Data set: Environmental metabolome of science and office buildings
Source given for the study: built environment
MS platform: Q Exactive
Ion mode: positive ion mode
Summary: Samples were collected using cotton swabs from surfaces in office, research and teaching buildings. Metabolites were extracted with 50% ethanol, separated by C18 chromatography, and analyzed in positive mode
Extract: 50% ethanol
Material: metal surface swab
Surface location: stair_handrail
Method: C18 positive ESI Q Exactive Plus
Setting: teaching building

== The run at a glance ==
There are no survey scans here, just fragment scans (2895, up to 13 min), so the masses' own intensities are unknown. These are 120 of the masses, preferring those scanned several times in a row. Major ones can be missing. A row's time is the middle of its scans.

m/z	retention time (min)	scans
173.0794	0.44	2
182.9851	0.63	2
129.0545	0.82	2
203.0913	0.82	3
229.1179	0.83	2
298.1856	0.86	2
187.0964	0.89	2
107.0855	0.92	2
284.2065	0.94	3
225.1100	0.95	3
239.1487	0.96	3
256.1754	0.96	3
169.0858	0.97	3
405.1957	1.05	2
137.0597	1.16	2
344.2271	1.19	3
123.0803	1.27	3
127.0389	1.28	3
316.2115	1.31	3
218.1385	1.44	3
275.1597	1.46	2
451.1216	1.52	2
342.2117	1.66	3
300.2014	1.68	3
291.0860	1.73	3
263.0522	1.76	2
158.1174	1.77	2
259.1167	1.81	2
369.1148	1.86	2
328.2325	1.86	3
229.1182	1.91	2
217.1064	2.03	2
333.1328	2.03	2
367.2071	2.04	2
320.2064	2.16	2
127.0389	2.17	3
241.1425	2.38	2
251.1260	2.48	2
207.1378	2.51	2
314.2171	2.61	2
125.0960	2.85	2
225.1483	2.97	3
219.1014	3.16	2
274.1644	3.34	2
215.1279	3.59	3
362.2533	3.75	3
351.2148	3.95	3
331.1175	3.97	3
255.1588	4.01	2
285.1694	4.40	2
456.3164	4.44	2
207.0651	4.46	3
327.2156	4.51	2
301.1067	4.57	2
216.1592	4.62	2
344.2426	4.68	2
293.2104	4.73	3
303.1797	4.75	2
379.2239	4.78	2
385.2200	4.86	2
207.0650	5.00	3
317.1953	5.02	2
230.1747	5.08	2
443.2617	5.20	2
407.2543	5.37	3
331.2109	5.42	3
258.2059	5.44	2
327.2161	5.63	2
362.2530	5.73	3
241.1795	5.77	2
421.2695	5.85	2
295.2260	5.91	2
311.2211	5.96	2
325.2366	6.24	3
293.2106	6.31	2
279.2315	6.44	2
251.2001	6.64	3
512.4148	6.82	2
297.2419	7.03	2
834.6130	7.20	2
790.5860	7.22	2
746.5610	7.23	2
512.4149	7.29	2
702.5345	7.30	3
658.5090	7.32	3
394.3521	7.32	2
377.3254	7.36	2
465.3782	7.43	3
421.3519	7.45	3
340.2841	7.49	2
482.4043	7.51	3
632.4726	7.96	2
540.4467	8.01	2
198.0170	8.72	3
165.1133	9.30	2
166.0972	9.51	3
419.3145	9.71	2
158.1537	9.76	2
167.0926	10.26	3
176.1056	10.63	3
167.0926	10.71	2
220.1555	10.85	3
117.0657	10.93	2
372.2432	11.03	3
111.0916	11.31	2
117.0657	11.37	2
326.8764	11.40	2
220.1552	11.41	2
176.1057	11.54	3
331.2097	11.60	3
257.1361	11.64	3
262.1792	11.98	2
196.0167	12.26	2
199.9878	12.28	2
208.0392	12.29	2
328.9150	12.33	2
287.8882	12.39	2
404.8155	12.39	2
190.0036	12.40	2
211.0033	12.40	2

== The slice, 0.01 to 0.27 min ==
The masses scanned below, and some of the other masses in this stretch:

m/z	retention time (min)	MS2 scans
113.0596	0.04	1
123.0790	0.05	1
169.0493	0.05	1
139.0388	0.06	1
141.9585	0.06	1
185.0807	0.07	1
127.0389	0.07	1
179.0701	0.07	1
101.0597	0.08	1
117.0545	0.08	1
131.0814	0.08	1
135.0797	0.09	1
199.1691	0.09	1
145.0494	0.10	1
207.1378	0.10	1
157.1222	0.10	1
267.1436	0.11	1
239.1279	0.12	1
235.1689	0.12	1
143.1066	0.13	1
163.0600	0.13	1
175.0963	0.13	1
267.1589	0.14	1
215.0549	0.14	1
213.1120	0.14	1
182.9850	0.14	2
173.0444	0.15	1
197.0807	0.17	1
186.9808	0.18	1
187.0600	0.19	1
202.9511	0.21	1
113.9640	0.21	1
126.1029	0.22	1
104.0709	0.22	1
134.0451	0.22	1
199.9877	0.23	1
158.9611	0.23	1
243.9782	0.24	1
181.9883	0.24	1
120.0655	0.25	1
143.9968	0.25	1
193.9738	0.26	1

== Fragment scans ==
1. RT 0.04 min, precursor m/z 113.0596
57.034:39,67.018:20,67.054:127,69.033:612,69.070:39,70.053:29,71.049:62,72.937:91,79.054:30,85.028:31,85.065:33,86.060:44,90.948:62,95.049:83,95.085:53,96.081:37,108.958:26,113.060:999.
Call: Composition C6H9O2+; not identified further.
Ranked candidates for C6H10O3 [M+H-H2O]+: 14% (Hydroxyethyl)methacrylate, C=C(C)C(=O)OCCO; 86% something else

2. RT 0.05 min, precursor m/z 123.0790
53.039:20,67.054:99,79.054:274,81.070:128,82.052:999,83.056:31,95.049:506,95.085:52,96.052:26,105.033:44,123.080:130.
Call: Composition C8H11O+; not identified further.

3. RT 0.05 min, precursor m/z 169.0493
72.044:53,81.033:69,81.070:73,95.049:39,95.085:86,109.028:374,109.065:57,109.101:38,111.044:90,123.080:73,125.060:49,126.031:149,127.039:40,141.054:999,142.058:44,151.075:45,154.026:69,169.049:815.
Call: Ion C8H9O4+, likely [M+H]+ of C8H8O4; structure open.

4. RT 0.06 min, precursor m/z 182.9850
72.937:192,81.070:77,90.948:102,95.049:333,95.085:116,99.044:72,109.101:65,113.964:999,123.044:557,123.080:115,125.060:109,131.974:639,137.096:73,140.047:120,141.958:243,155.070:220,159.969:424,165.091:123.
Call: Reads as iron adduct ion (FeC5H7N2O2+).

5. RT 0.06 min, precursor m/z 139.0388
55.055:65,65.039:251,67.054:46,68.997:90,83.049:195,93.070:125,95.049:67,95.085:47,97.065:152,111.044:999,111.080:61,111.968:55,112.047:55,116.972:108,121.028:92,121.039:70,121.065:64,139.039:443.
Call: Ion C7H7O3+, likely [M+H]+ of C7H6O3; structure open.
Ranked candidates for C7H6O3 [M+H]+: 13% COC1=CC(=O)C=CC1=O; 9% 4-methoxycyclohexa-3,5-diene-1,2-dione, COC1=CC(=O)C(=O)C=C1; 7% 3-methoxy-[1,2]benzoquinone, COC1=CC=CC(=O)C1=O; 5% 2-hydroxy-5-methylcyclohexa-2,5-diene-1,4-dione, CC1=CC(=O)C(O)=CC1=O; 4% 4-(hydroxymethyl)cyclohexa-3,5-diene-1,2-dione, O=C1C=CC(CO)=CC1=O; 62% something else

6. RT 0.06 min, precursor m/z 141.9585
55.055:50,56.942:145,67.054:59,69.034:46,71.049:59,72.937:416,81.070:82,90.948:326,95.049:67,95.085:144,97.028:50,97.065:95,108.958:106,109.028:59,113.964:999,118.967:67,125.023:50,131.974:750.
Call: Likely inorganic or metal-containing ion.

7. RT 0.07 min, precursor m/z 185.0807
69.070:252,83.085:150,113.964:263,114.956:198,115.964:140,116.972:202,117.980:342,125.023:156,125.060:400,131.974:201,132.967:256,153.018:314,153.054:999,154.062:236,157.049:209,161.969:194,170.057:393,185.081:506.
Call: Ion C9H13O4+, likely [M+H]+ of C9H12O4; structure open.

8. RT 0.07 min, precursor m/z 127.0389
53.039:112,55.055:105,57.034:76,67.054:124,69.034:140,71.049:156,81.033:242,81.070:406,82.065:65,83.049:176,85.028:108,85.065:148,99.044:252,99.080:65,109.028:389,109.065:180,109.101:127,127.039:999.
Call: Mass differences fit H2O to 109.028, CO to 99.044, CO2 to 83.049, CH2O2 to 81.033. Composition C6H7O3+; not identified further.

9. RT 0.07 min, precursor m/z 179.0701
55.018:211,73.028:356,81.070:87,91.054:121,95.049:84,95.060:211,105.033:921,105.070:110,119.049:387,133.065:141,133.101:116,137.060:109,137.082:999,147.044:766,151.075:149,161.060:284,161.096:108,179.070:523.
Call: Mass differences fit H2O to 161.060, CO to 151.075, CH4O to 147.044, C2H4O2 to 119.049. Composition C10H11O3+; not identified further.

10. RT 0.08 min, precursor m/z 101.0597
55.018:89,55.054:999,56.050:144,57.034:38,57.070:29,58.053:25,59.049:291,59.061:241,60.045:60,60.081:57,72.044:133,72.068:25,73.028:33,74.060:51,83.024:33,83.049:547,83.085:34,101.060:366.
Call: Ion C5H9O2+, likely [M+H]+ of C5H8O2; structure open.
Ranked candidates for C5H8O2 [M+H]+: 11% 5-valerolactone, O=C1CCCCO1; 5% 4-pentenoic acid, C=CCCC(=O)O; 5% Gamma-Valerolactone, CC1CCC(=O)O1; 3% Glutaraldehyde, O=CCCCC=O; 76% something else

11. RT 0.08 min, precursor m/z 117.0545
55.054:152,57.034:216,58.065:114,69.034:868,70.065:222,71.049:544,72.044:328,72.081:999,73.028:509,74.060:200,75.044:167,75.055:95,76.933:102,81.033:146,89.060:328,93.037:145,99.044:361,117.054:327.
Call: Mass differences fit H2O to 99.044, CO to 89.060, CH2O2 to 71.049, C2H4O2 to 57.034. Low-mass fragments fit 99.044 C5H7O2+, 73.028 C3H5O2+, 72.044 C3H6NO+, 71.049 C4H7O+, 69.034 C4H5O+. No formula scored well. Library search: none.

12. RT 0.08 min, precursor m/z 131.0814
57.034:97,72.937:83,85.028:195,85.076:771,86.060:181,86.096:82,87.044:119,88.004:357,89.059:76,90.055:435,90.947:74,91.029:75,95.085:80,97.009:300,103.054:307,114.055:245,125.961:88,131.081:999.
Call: Composition C5H11N2O2+; not identified further.

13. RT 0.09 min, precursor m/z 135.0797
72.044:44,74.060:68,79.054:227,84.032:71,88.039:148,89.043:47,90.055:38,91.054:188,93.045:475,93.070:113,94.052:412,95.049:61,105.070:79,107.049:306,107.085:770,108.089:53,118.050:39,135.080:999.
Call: Mass differences fit CO to 107.085, C2H4 to 107.049, CH2O to 105.070, C2H2O to 93.070. Tentative composition C9H11O+. This scan alone may not settle the call.

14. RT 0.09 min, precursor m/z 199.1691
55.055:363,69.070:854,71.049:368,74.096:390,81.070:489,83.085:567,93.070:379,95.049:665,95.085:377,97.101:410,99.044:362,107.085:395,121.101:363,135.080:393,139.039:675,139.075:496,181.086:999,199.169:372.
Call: Ion C12H23O2+, likely [M+H]+ of C12H22O2; structure open.
Ranked candidates for C12H22O2 [M+H]+: 14% 5-Dodecanolide, CCCCCCCC1CCCC(=O)O1; 4% 3Z-Decenyl acetate, CCCCCCC=CCCOC(C)=O; 82% something else

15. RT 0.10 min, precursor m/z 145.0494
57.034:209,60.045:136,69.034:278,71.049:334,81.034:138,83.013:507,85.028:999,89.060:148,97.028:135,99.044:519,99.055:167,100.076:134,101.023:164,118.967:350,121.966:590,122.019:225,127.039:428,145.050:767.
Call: Composition C6H9O4+; not identified further.

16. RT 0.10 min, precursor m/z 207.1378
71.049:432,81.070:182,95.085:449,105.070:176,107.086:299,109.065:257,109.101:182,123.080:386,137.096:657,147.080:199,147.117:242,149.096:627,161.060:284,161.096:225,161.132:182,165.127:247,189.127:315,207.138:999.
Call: Composition C13H19O2+; not identified further.

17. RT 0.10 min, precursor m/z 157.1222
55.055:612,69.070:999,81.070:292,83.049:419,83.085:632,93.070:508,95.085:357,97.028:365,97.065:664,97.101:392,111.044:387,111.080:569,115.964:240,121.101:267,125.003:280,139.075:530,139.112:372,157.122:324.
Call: Ion C9H17O2+, likely [M+H]+ of C9H16O2; structure open.
Ranked candidates for C9H16O2 [M+H]+: 7% Hept-trans-2-en-1-yl acetate, CCCCC=CCOC(C)=O; 6% hex-2-en-1-yl propanoate, CCCC=CCOC(=O)CC; 4% Delta-nonalactone, CCCCC1CCCC(=O)O1; 3% Allyl hexanoate, C=CCOC(=O)CCCCC; 80% something else

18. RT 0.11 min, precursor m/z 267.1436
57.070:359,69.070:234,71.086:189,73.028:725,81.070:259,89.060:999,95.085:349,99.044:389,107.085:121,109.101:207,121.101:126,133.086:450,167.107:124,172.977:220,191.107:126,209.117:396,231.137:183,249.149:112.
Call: Ion C11H23O7+, likely [M+H]+ of C11H22O7; structure open. This scan alone may not settle the call.
Ranked candidates for C11H22O7 [M+H]+: 15% O=COCCOCCOCCOCCOCCO (in silico); 85% something else

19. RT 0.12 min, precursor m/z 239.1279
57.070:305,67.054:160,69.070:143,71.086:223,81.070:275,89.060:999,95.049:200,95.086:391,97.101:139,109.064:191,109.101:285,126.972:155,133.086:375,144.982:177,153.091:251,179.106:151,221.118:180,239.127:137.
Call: Ion C13H19O4+, likely [M+H]+ of C13H18O4; structure open.

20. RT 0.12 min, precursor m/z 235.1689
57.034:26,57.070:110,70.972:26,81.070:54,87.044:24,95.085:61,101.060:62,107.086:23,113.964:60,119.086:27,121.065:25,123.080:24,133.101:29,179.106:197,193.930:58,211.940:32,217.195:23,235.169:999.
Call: Ion C15H23O2+, likely [M+H]+ of C15H22O2; structure open.

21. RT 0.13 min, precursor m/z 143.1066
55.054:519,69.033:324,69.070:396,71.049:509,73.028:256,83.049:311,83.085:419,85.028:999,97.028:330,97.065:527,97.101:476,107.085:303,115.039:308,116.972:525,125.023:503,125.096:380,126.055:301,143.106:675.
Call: Mass differences fit H2O to 125.096, CH2O2 to 97.101, C2H6O to 97.065, C2H4O2 to 83.085. Ion C8H15O2+, likely [M+H]+ of C8H14O2; structure open.

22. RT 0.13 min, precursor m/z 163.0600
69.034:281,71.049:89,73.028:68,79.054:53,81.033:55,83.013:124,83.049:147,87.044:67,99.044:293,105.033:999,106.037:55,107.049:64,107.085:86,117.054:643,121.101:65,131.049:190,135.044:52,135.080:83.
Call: Mass differences fit CH2O2 to 117.054, CH2O2 + H2O to 99.044. Composition C6H11O5+; not identified further.

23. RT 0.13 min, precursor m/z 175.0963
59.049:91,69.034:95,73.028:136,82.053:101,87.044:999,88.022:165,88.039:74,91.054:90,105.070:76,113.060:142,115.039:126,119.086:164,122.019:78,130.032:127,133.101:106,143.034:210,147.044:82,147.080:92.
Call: Tentative composition C8H15O4+.

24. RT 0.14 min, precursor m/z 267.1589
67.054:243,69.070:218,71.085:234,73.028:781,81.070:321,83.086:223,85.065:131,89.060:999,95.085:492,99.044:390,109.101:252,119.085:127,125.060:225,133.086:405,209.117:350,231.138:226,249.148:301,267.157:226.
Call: Composition C15H23O4+; not identified further.

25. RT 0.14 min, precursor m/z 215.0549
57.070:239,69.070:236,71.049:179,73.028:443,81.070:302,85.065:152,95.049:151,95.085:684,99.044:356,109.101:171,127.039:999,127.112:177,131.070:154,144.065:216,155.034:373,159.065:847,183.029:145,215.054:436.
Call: Mass differences fit CH4O to 183.029, C2H4O2 to 155.034. Ion C9H11O6+, likely [M+H]+ of C9H10O6; structure open.

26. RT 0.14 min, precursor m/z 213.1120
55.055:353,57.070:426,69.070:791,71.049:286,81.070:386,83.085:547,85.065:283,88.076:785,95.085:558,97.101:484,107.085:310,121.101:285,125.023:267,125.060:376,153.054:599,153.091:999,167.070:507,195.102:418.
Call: Ion C11H17O4+, likely [M+H]+ of C11H16O4; structure open.

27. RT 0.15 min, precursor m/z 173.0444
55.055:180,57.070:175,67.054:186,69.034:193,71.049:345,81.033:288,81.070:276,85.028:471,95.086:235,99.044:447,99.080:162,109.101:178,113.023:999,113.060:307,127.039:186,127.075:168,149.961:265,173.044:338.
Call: Mass differences fit CH2O2 to 127.039, C2H4O2 to 113.023, C2H2O3 to 99.044. Tentative composition C7H9O5+.

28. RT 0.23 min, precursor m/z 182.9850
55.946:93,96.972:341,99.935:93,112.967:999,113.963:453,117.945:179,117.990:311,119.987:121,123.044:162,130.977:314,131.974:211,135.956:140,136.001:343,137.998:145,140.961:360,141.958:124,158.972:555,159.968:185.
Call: Likely inorganic or metal-containing ion.

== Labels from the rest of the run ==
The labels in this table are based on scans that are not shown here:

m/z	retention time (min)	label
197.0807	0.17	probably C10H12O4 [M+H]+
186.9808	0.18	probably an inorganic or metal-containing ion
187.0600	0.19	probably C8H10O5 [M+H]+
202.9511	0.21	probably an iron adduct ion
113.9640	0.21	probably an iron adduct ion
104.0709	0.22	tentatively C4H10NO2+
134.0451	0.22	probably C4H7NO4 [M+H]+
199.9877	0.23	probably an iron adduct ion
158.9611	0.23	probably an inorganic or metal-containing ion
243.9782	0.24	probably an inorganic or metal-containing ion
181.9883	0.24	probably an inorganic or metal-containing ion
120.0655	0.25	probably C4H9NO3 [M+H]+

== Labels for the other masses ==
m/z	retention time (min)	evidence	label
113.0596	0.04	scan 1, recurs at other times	C6H9O2+ (perhaps background, or a peak's tail)
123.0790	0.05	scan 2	probably C8H11O+
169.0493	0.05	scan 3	probably C8H8O4 [M+H]+
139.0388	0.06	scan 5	probably C7H6O3 [M+H]+
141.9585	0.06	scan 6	probably an inorganic or metal-containing ion
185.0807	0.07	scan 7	probably C9H12O4 [M+H]+
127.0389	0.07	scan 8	C6H7O3+
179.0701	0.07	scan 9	C10H11O3+
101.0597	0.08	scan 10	probably C5H8O2 [M+H]+
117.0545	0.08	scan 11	unknown
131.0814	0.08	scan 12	C5H11N2O2+
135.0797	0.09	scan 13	tentatively C9H11O+
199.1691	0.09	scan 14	probably C12H22O2 [M+H]+
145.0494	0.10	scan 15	C6H9O4+
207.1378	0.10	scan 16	C13H19O2+
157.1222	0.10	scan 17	probably C9H16O2 [M+H]+
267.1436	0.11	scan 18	probably C11H22O7 [M+H]+
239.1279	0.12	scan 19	probably C13H18O4 [M+H]+
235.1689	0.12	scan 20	probably C15H22O2 [M+H]+
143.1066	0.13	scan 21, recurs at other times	probably C8H14O2 [M+H]+ (perhaps background, or a peak's tail)
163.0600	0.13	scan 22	C6H11O5+
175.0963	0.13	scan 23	tentatively C8H15O4+
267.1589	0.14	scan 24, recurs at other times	C15H23O4+ (perhaps background, or a peak's tail)
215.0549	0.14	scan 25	probably C9H10O6 [M+H]+
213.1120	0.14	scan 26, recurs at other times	probably C11H16O4 [M+H]+ (perhaps background, or a peak's tail)
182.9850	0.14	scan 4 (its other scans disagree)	probably an iron adduct ion
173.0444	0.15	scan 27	tentatively C7H9O5+
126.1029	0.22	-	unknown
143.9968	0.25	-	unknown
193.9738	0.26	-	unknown